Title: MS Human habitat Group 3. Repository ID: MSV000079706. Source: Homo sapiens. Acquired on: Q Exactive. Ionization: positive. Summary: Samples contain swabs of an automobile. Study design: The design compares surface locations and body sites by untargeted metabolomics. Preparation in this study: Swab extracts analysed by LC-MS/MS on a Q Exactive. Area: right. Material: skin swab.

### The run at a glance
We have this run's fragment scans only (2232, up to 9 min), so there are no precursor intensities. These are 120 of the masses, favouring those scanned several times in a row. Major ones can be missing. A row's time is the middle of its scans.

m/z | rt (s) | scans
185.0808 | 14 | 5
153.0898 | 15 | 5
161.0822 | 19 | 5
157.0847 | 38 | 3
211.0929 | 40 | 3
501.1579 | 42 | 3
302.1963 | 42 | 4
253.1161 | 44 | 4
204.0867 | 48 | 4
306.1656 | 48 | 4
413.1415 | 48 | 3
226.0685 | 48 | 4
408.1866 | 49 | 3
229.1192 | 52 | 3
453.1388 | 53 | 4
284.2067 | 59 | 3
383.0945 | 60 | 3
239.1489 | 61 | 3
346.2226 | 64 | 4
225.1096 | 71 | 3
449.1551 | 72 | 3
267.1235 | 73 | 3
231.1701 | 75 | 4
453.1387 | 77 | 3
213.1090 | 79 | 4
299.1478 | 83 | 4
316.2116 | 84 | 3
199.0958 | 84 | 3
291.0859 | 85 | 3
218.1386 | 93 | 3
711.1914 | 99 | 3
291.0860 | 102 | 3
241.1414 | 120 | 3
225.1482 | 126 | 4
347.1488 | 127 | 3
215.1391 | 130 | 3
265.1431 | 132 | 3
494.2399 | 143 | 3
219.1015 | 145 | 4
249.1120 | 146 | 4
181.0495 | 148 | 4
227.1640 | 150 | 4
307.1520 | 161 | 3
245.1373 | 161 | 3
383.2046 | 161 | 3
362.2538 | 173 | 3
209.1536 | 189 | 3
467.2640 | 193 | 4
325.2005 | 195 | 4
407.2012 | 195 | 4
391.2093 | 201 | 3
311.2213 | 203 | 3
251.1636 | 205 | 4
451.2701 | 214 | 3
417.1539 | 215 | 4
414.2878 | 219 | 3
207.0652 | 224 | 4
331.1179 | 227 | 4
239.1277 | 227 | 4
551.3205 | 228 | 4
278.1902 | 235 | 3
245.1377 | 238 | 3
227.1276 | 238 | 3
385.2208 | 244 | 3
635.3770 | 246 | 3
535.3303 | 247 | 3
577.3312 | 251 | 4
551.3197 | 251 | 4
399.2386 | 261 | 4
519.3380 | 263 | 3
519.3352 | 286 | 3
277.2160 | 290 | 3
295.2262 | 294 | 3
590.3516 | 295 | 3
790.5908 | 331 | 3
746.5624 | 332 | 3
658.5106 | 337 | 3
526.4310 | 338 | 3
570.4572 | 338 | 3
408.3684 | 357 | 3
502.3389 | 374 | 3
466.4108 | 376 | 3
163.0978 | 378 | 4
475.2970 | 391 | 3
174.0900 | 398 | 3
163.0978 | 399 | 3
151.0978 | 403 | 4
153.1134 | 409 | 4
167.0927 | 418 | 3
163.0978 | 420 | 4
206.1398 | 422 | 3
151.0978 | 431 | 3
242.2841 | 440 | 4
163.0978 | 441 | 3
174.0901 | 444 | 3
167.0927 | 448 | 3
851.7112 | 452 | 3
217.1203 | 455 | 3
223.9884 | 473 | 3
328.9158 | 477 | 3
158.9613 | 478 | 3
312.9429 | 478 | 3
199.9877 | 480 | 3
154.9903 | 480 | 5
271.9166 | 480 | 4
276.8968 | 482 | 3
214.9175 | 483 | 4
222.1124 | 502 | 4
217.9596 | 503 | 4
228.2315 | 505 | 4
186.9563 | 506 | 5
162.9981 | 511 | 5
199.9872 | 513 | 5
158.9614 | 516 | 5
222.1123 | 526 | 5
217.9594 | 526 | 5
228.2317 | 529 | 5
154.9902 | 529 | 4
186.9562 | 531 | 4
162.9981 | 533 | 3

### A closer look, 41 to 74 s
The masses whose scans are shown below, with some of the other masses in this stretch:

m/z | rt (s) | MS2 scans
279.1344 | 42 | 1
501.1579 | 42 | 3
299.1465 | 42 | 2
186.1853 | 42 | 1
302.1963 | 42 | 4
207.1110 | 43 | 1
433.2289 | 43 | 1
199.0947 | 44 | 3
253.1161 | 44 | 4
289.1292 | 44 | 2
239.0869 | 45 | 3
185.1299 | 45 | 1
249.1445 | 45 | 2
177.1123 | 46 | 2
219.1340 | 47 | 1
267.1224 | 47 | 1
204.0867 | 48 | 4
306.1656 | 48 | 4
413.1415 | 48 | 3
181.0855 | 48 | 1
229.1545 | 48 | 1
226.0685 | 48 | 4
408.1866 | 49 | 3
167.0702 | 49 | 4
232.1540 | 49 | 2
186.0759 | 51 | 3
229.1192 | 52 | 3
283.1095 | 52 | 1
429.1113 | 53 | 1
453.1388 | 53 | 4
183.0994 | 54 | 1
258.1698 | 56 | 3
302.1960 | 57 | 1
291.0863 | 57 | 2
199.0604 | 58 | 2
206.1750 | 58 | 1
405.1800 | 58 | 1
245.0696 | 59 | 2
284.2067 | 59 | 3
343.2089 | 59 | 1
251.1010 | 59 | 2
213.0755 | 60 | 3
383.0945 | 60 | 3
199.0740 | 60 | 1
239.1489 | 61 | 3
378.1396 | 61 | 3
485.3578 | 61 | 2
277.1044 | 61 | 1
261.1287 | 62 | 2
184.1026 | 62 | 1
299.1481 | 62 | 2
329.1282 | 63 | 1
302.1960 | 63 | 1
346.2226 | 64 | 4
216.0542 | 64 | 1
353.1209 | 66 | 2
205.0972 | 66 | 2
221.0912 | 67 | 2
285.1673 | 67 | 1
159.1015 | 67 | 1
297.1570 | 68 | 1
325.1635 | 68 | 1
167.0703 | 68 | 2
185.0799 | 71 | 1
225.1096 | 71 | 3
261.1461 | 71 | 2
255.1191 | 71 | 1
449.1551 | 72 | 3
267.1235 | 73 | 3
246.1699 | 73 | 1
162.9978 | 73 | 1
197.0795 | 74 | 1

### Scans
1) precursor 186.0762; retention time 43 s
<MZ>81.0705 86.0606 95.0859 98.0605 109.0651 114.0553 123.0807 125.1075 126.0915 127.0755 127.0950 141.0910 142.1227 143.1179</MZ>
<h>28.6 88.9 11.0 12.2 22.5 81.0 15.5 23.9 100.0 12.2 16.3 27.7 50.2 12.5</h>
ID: Best ion formula, uncertain: C8H12NO4+.
Annotated peaks: 81.0705: C6H9+; 86.0606: C4H8NO+; 95.0859: C7H11+ (CHNO4 lost); 98.0605: C5H8NO+ (C3H4O3 lost); 109.0651: C7H9O+ (CH3NO3 lost); 114.0553: C5H8NO2+ (C3H4O2 lost); 127.0755: C7H11O2+ (CHNO2 lost)

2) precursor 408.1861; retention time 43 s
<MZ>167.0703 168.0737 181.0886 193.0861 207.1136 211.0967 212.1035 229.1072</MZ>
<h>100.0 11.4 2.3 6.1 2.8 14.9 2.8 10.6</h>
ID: Tentatively COc1cc(CC(O)CO)cc(OC)c1OC1OC(CO)C(O)C(O)C1O or a related isomer (C17H26O10, [M+NH4]+).
Annotated peaks: 167.0703: C9H11O3+; 193.0861: C11H13O3+; 211.0967: C11H15O4+; 229.1072: C11H17O5+

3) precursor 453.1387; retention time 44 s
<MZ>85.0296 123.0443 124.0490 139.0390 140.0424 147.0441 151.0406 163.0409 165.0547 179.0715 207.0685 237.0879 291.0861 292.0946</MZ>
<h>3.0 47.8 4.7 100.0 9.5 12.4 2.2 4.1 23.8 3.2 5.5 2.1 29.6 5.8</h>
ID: Tentatively Catechin 7-O-glucopyranoside, OCC1OC(Oc2cc(O)c3c(c2)OC(c2ccc(O)c(O)c2)C(O)C3)C(O)C(O)C1O or a related isomer (C21H24O11, [M+H]+). Likely class: Flavonoids.
Annotated peaks: 123.0443: C7H7O2+; 139.0390: C7H7O3+; 147.0441: C9H7O2+; 165.0547: C9H9O3+; 291.0861: C15H15O6+

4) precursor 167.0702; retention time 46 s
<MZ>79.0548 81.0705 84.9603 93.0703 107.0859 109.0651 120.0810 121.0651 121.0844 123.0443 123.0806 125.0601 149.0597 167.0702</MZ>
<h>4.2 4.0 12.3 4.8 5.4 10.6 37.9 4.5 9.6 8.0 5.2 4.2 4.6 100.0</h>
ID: Neutral losses: H2O to 149.0597, C2H2O to 125.0601, CH2O2 to 121.0651, C2H2O3 to 93.0703. By mass alone: 125.0601 C7H9O2+, 123.0443 C7H7O2+, 121.0651 C8H9O+, 109.0651 C7H9O+, 107.0859 C8H11+, 93.0703 C7H9+, 81.0705 C6H9+, 79.0548 C6H7+.

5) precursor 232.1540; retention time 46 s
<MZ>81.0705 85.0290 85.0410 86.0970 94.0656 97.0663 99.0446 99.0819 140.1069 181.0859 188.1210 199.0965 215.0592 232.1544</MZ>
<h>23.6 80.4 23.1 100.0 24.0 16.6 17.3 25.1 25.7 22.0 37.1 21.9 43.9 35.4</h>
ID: Level 3: CAR 4:0 | C11H21NO4 | [M+H]+.
Annotated peaks: 81.0705: C6H9+; 85.0290: C4H5O2+; 86.0970: C5H12N+; 94.0656: C6H8N+; 99.0446: C5H7O2+; 140.1069: C8H14NO+ (C3H8O3 lost); 232.1544: precursor

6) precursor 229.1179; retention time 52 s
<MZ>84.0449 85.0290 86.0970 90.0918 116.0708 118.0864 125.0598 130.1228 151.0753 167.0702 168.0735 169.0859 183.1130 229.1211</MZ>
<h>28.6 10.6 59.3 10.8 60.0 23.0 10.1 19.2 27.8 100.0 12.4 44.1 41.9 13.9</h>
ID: C10H17N2O4+; most likely C10H16N2O4 as [M+H]+. No structure assigned.
Annotated peaks: 84.0449: C4H6NO+; 85.0290: C4H5O2+; 86.0970: C5H12N+; 90.0918: C4H12NO+; 116.0708: C5H10NO2+; 118.0864: C5H12NO2+; 125.0598: C7H9O2+; 130.1228: C7H16NO+ (C3HNO3 lost); 151.0753: C9H11O2+ (CH6N2O2 lost); 167.0702: C9H11O3+ (CH6N2O lost); 169.0859: C9H13O3+ (CH4N2O lost); 183.1130: C9H15N2O2+ (CH2O2 lost); 229.1211: precursor

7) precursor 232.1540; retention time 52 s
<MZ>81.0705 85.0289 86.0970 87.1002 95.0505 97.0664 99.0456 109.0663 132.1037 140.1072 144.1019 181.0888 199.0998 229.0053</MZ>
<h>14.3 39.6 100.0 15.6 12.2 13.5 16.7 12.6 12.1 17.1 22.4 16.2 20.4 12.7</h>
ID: The ion is C11H22NO4+. Likely class: Carboxylic acids and derivatives.
Annotated peaks: 81.0705: C6H9+; 85.0289: C4H5O2+; 86.0970: C5H12N+; 140.1072: C8H14NO+ (C3H8O3 lost); 144.1019: C7H14NO2+ (C4H8O2 lost)

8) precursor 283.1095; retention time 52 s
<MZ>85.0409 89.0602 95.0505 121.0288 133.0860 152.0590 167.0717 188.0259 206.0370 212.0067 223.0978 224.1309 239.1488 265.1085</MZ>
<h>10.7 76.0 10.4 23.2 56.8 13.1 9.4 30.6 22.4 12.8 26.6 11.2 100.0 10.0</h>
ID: By mass alone: 89.0602 C4H9O2+. Often a marker: 89.0602 (polyethylene glycol unit); isomers are possible.

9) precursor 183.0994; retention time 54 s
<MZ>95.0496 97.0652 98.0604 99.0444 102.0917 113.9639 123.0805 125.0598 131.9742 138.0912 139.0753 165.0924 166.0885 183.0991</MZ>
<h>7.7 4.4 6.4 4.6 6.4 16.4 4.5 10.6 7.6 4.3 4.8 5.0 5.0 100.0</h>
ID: The ion is C6H11N6O+. May be an in-source fragment.

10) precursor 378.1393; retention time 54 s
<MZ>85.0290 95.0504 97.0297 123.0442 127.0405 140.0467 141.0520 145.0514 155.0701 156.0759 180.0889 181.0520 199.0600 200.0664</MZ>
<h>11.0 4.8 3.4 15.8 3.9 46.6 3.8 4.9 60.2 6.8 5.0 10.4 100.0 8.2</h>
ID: Glucosyringic acid, COc1cc(C(=O)O)cc(OC)c1OC1OC(CO)C(O)C(O)C1O or a close isomer (C15H20O10, [M+NH4]+). Likely class: Tannins.
Annotated peaks: 85.0290: C4H5O2+; 123.0442: C7H7O2+; 140.0467: C7H8O3+•; 155.0701: C8H11O3+; 181.0520: C12H7NO+•; 199.0600: C9H11O5+
Chance of each structure for C15H20O10 [M+NH4]+: Glucosyringic acid, COc1cc(C(=O)O)cc(OC)c1OC1OC(CO)C(O)C(O)C1O (0.40); Benzoic acid + 1O, 2MeO, O-Hex, COc1cc(C(=O)OC2OC(CO)C(O)C(O)C2O)cc(OC)c1O (0.12); not listed (0.48)

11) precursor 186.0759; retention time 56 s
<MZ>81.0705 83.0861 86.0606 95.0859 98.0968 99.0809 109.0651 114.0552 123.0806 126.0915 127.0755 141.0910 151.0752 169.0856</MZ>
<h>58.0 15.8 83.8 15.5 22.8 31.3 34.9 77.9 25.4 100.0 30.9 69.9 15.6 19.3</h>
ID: Best ion formula, uncertain: C8H12NO4+.
Annotated peaks: 81.0705: C6H9+; 83.0861: C6H11+; 86.0606: C4H8NO+; 95.0859: C7H11+ (CHNO4 lost); 98.0968: C6H12N+ (C2O4 lost); 99.0809: C6H11O+ (C2HNO3 lost); 109.0651: C7H9O+ (CH3NO3 lost); 114.0552: C5H8NO2+ (C3H4O2 lost); 127.0755: C7H11O2+ (CHNO2 lost)

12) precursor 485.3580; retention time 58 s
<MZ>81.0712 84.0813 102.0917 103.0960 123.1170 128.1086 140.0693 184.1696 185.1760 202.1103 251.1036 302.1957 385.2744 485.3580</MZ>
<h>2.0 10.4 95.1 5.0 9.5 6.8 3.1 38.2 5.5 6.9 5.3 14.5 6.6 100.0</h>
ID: C26H49N2O6+; most likely C26H48N2O6 as [M+H]+. No structure assigned.
Annotated peaks: 84.0813: C5H10N+; 102.0917: C5H12NO+; 123.1170: C9H15+; 184.1696: C11H22NO+; 251.1036: C12H15N2O4+; 302.1957: C15H28NO5+; 385.2744: C25H37O3+; 485.3580: precursor
Chance of each structure for C26H48N2O6 [M+H]+: CC1(C)CC(OC(=O)CCC(=O)OC2CC(C)(C)N(CCO)C(C)(C)C2)CC(C)(C)N1CCO (0.49); CCON1C(C)(C)CC(OC(=O)CCC(=O)OC2CC(C)(C)N(OCC)C(C)(C)C2)CC1(C)C (0.05); not listed (0.46)

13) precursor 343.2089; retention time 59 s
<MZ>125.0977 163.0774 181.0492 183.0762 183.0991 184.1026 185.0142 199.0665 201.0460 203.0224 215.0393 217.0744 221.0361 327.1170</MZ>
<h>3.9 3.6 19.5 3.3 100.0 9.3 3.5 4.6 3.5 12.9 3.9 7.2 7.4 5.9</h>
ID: Best ion formula, uncertain: C16H32NaO6+.
Annotated peaks: 183.0991: C8H16NaO3+

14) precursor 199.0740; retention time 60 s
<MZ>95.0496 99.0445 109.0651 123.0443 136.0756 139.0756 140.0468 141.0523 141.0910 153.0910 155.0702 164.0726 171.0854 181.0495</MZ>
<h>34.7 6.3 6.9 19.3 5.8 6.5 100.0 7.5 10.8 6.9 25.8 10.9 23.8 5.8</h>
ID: By mass alone: 136.0756 C8H10NO+, 123.0443 C7H7O2+, 109.0651 C7H9O+, 99.0445 C5H7O2+, 95.0496 C6H7O+.

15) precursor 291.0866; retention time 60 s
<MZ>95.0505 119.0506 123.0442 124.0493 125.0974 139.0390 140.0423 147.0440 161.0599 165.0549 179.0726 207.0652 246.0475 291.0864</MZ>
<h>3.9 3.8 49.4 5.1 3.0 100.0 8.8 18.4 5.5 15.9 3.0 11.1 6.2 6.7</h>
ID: Neutral formula C15H14O6 ([M+H]+); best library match epicatechin, SMILES Oc1cc(O)c2c(c1)OC(c1ccc(O)c(O)c1)C(O)C2. The spectrum does not separate it from 3`,4,4`,5,7-Pentahydroxyflavan (Oc1cc(O)c2c(c1)OC(c1ccc(O)c(O)c1)CC2O). Class: Phenylpropanoids and polyketides / Flavonoids.
Annotated peaks: 123.0442: C7H7O2+; 139.0390: C7H7O3+; 147.0440: C9H7O2+; 161.0599: C10H9O2+; 165.0549: C9H9O3+; 207.0652: C11H11O4+ (C4H4O2 lost); 291.0864: precursor

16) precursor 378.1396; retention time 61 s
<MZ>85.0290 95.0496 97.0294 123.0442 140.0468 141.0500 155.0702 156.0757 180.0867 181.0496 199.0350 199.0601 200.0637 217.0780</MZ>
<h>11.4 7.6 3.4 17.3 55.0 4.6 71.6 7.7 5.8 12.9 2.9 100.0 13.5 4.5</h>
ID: Glucosyringic acid, COc1cc(C(=O)O)cc(OC)c1OC1OC(CO)C(O)C(O)C1O or a close isomer (C15H20O10, [M+NH4]+). Likely class: Tannins.
Annotated peaks: 85.0290: C4H5O2+; 95.0496: C6H7O+; 123.0442: C7H7O2+; 140.0468: C7H8O3+•; 155.0702: C8H11O3+; 180.0867: C6H14NO5+; 181.0496: C9H9O4+; 199.0601: C9H11O5+
Chance of each structure for C15H20O10 [M+NH4]+: Glucosyringic acid, COc1cc(C(=O)O)cc(OC)c1OC1OC(CO)C(O)C(O)C1O (0.40); Benzoic acid + 1O, 2MeO, O-Hex, COc1cc(C(=O)OC2OC(CO)C(O)C(O)C2O)cc(OC)c1O (0.12); not listed (0.48)

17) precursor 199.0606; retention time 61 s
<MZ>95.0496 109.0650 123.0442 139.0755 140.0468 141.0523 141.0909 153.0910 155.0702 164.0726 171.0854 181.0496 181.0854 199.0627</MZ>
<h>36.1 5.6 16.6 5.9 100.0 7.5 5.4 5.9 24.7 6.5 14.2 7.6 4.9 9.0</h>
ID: [M+H]+ of C9H10O5. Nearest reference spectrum Syringic acid, COc1cc(C(=O)O)cc(OC)c1O; the fit is partial, so an isomer is as likely. Belongs to Benzenoids / Benzene and substituted derivatives.
Annotated peaks: 95.0496: C6H7O+; 123.0442: C7H7O2+ (C2H4O3 lost); 140.0468: C7H8O3+•; 155.0702: C8H11O3+ (CO2 lost); 181.0496: C9H9O4+ (H2O lost); 199.0627: precursor

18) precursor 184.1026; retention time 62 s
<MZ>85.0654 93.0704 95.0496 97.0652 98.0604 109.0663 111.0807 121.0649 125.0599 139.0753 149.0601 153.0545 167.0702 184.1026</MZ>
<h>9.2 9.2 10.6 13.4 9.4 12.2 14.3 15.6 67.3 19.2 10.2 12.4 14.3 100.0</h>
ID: Unassigned.

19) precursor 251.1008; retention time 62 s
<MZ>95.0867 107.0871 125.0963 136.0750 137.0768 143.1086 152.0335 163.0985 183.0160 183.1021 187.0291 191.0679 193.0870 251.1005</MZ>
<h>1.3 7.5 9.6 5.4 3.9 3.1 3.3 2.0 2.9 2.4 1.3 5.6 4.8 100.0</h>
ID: Best ion formula, uncertain: C10H16N2NaO4+. A better scan would help confirm this.

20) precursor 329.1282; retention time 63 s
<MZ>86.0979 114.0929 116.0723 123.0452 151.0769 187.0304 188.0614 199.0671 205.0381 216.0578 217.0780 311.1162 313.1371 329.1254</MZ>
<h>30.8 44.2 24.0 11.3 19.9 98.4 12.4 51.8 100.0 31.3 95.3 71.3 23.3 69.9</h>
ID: No confident match or formula.

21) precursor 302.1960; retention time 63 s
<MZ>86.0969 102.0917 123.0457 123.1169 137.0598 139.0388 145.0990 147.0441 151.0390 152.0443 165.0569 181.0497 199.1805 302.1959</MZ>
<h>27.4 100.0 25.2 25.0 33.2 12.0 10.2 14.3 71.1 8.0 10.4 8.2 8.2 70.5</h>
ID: Tentatively CC1(C)CC(OC(=O)CCC(=O)O)CC(C)(C)N1CCO (C15H27NO5, [M+H]+).
Annotated peaks: 86.0969: C5H12N+; 102.0917: C5H12NO+; 123.1169: C9H15+; 137.0598: C8H9O2+; 139.0388: C7H7O3+; 147.0441: C9H7O2+; 151.0390: C8H7O3+; 302.1959: precursor
Chance of each structure for C15H27NO5 [M+H]+: CC1(C)CC(OC(=O)CCC(=O)O)CC(C)(C)N1CCO (0.69); not listed (0.31)

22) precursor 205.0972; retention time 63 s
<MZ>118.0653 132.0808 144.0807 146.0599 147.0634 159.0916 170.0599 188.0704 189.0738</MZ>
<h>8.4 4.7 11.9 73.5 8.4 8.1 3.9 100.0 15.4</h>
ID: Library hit: Tryptophan; C11H12N2O2; [M+H]+; NC(Cc1c[nH]c2ccccc12)C(=O)O. The isomer O=C(O)CNCc1c[nH]c2ccccc12 fits about as well. Class: Organoheterocyclic compounds / Indoles and derivatives.
Annotated peaks: 118.0653: C8H8N+ (C3H5NO2 lost); 132.0808: C9H10N+ (C2H3NO2 lost); 144.0807: C10H10N+ (CH3NO2 lost); 146.0599: C9H8NO+ (C2H5NO lost); 159.0916: C10H11N2+ (CH2O2 lost); 170.0599: C11H8NO+ (H2O + NH3 lost); 188.0704: C11H10NO2+ (NH3 lost)

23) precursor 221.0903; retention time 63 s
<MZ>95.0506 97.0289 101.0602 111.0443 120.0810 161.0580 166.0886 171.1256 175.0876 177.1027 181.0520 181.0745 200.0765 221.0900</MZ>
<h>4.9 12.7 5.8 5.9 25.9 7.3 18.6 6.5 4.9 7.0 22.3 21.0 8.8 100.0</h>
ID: By mass alone: 120.0810 C8H10N+, 111.0443 C6H7O2+, 101.0602 C5H9O2+, 97.0289 C5H5O2+. Often a marker: 120.0810 (phenylalanine immonium); isomers are possible.

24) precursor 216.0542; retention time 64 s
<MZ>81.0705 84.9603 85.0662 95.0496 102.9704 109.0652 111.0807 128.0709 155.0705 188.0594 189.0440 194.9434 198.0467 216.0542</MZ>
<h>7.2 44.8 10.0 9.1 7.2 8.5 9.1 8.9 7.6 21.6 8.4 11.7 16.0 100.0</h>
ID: Neutral losses: HCN to 189.0440, CO to 188.0594. By mass alone: 155.0705 C8H11O3+, 128.0709 C6H10NO2+, 111.0807 C7H11O+, 109.0652 C7H9O+, 95.0496 C6H7O+, 81.0705 C6H9+.

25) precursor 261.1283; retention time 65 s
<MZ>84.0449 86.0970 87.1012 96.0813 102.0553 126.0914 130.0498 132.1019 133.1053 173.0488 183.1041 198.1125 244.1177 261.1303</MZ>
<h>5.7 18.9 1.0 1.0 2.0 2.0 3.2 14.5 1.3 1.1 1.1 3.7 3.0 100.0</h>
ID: By mass alone: 132.1019 C6H14NO2+, 130.0498 C5H8NO3+, 126.0914 C7H12NO+, 102.0553 C4H8NO2+, 96.0813 C6H10N+, 86.0970 C5H12N+, 84.0449 C4H6NO+. Often a marker: 86.0970 (leucine or isoleucine immonium), 84.0449 (glutamate or glutamine fragment); isomers are possible.

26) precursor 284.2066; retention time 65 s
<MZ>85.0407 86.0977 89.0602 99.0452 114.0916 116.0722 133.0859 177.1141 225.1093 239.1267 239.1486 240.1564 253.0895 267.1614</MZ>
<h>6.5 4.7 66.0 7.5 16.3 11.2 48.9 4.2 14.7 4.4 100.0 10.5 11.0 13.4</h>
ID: C12H30NO6+; most likely C12H26O6 as [M+NH4]+. No structure assigned. Likely class: Organooxygen compounds. A better scan would help confirm this.
Annotated peaks: 89.0602: C4H9O2+; 133.0859: C6H13O3+; 239.1486: C10H23O6+ (C2H7N lost)
Chance of each structure for C12H26O6 [M+NH4]+: 3,6,9,12,15-Pentaoxaheptadecan-1-ol, CCOCCOCCOCCOCCOCCO (0.49); not listed (0.51)

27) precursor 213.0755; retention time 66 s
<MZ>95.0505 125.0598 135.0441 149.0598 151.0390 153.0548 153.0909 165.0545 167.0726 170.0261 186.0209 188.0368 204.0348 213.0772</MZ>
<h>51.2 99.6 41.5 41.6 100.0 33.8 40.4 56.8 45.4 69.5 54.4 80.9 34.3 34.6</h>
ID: C10H13O5+; most likely C10H12O5 as [M+H]+. No structure assigned.
Annotated peaks: 125.0598: C7H9O2+ (C3H4O3 lost); 135.0441: C8H7O2+ (C2H6O3 lost); 149.0598: C9H9O2+ (CH2O2 + H2O lost); 151.0390: C8H7O3+ (C2H6O2 lost); 153.0548: C8H9O3+ (C2H4O2 lost); 165.0545: C9H9O3+ (CH4O2 lost); 213.0772: precursor

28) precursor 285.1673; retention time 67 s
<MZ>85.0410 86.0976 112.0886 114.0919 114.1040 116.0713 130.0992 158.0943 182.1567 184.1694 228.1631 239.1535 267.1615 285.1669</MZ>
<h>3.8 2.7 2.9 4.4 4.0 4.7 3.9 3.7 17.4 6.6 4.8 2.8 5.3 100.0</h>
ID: By mass alone: 114.0919 C6H12NO+.

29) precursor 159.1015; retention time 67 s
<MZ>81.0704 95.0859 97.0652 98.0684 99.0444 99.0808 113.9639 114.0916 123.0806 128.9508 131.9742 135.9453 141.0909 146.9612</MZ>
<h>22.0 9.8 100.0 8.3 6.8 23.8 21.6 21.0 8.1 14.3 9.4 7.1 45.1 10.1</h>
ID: C8H15O3+; most likely C8H14O3 as [M+H]+. No structure assigned.
Annotated peaks: 81.0704: C6H9+ (C2H6O3 lost); 95.0859: C7H11+ (CH2O2 + H2O lost); 97.0652: C6H9O+ (C2H6O2 lost); 99.0444: C5H7O2+ (C3H8O lost); 99.0808: C6H11O+ (C2H4O2 lost); 141.0909: C8H13O2+ (H2O lost)

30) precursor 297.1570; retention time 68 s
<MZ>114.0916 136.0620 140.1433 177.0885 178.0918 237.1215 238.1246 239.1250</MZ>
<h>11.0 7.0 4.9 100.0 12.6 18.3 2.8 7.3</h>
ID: Reads as magnesium adduct ion (MgC17H23NO2+). A better scan would help confirm this.

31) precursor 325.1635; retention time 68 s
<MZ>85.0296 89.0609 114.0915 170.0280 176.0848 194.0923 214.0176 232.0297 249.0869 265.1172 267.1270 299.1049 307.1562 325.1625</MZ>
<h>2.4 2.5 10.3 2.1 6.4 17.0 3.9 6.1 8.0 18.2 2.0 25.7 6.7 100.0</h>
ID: By mass alone: 114.0915 C6H12NO+.

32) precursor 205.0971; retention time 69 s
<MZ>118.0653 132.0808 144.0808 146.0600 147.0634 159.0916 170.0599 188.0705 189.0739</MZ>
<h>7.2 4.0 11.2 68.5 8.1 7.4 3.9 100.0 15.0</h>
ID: Putatively Tryptophan (C11H12N2O2, [M+H]+): NC(Cc1c[nH]c2ccccc12)C(=O)O Ambiguous: O=C(O)CNCc1c[nH]c2ccccc12 fits too. Compound class: Indoles and derivatives.
Annotated peaks: 118.0653: C8H8N+ (C3H5NO2 lost); 132.0808: C9H10N+ (C2H3NO2 lost); 144.0808: C10H10N+ (CH3NO2 lost); 146.0600: C9H8NO+ (C2H5NO lost); 159.0916: C10H11N2+ (CH2O2 lost); 170.0599: C11H8NO+ (H2O + NH3 lost); 188.0705: C11H10NO2+ (NH3 lost)

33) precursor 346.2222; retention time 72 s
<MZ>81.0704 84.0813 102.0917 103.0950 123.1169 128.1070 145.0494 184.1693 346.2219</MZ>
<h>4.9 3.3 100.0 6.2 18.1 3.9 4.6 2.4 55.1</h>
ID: C17H32NO6+; most likely C17H31NO6 as [M+H]+. No structure assigned.
Annotated peaks: 81.0704: C6H9+; 102.0917: C5H12NO+; 123.1169: C9H15+; 145.0494: C6H9O4+; 346.2219: precursor
Chance of each structure for C17H31NO6 [M+H]+: CC1(C)CC(OC(=O)CCC(=O)OCCO)CC(C)(C)N1CCO (in silico) (0.16); CC1(C)CC(OCCOC(=O)CCC(=O)O)CC(C)(C)N1CCO (in silico) (0.05); not listed (0.79)

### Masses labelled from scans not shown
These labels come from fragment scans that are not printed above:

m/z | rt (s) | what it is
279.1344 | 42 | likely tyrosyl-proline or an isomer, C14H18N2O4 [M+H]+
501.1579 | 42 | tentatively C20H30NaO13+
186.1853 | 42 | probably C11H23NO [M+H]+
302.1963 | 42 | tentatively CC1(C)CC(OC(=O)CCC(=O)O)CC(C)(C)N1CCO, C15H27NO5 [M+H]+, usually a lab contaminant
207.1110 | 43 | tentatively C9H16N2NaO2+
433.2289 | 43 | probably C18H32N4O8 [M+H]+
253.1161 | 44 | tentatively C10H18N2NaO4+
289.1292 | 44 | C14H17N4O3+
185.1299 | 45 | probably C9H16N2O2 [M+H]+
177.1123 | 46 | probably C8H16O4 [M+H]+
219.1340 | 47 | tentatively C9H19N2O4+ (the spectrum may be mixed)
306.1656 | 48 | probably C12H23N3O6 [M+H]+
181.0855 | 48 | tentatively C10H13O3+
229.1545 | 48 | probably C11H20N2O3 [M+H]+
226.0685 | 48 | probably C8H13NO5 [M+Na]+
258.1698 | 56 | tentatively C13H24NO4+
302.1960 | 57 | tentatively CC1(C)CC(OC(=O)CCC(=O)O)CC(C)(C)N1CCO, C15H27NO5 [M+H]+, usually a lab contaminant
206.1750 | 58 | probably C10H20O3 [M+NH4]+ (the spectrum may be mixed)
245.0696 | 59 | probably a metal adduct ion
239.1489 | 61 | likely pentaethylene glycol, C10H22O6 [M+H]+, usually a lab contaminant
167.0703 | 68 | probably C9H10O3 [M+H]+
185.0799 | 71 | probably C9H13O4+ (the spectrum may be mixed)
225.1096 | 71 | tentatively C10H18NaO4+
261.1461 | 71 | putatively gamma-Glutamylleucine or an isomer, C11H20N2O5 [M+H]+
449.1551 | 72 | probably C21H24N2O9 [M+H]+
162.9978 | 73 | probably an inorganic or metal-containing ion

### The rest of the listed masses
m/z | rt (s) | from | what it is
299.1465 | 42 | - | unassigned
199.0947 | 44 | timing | probably [M+Na]+ of the molecule that gives 177.1123 (C8H16O4)
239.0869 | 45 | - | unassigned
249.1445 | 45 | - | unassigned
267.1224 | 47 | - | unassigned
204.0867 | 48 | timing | probably [M+H]+ of the molecule that gives 226.0685 (C8H13NO5)
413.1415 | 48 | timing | probably [M+Na]+ of the molecule that gives 408.1866 (tentatively COc1cc(CC(O)CO)cc(OC)c1OC1OC(CO)C(O)C(O)C1O or an isomer)
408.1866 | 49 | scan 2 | tentatively COc1cc(CC(O)CO)cc(OC)c1OC1OC(CO)C(O)C(O)C1O or an isomer, C17H26O10 [M+NH4]+
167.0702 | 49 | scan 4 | unassigned
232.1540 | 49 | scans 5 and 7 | CAR 4:0, C11H21NO4 [M+H]+
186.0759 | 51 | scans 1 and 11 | tentatively C8H12NO4+
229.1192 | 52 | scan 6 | probably C10H16N2O4 [M+H]+
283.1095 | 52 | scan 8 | unassigned
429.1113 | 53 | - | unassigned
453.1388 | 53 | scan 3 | tentatively Catechin 7-O-glucopyranoside or an isomer, C21H24O11 [M+H]+
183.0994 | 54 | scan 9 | probably C6H11N6O+
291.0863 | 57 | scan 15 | putatively epicatechin or an isomer, C15H14O6 [M+H]+
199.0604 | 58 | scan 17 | tentatively Syringic acid or an isomer, C9H10O5 [M+H]+
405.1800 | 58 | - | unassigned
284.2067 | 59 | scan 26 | probably C12H26O6 [M+NH4]+
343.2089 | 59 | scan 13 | tentatively C16H32NaO6+
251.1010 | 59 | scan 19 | tentatively C10H16N2NaO4+
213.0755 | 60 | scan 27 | probably C10H12O5 [M+H]+
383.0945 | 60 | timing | probably [M+Na]+ of the molecule that gives 378.1396 (Glucosyringic acid or an isomer)
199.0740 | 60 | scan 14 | unassigned
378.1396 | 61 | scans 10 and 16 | Glucosyringic acid or an isomer, C15H20O10 [M+NH4]+
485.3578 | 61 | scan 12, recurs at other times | probably C26H48N2O6 [M+H]+ (perhaps background, or a peak's tail)
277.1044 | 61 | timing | probably [M+K]+ of the molecule that gives 239.1489 (likely pentaethylene glycol), usually a lab contaminant
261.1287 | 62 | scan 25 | unassigned
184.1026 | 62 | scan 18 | unassigned
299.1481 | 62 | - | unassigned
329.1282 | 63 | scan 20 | unassigned
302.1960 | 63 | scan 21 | tentatively CC1(C)CC(OC(=O)CCC(=O)O)CC(C)(C)N1CCO, C15H27NO5 [M+H]+, usually a lab contaminant
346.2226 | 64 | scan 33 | probably C17H31NO6 [M+H]+
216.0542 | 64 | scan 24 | unassigned
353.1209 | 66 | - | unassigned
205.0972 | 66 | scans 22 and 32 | putatively Tryptophan or an isomer, C11H12N2O2 [M+H]+
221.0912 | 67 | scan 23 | unassigned
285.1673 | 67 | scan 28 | unassigned
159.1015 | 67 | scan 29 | probably C8H14O3 [M+H]+
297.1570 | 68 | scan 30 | probably a magnesium adduct ion
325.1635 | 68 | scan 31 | unassigned
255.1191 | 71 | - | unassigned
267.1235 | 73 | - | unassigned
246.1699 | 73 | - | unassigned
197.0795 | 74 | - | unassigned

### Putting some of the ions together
- At 46 s, 2 masses probably come from one molecule, C8H16O4: 177.1123 [M+H]+ and 199.0947 [M+Na]+.
- At 48 s, 2 masses probably come from one molecule, C8H13NO5: 226.0685 [M+Na]+ and 204.0867 [M+H]+.
- At 49 s, 2 masses probably come from one molecule, tentatively COc1cc(CC(O)CO)cc(OC)c1OC1OC(CO)C(O)C(O)C1O or an isomer (C17H26O10): 408.1866 [M+NH4]+ and 413.1415 [M+Na]+.
- At 61 s, 2 masses probably come from one molecule, likely pentaethylene glycol (C10H22O6), usually a lab contaminant: 239.1489 [M+H]+ and 277.1044 [M+K]+.
- At 61 s, 2 masses probably come from one molecule, Glucosyringic acid or an isomer (C15H20O10): 378.1396 [M+NH4]+ and 383.0945 [M+Na]+.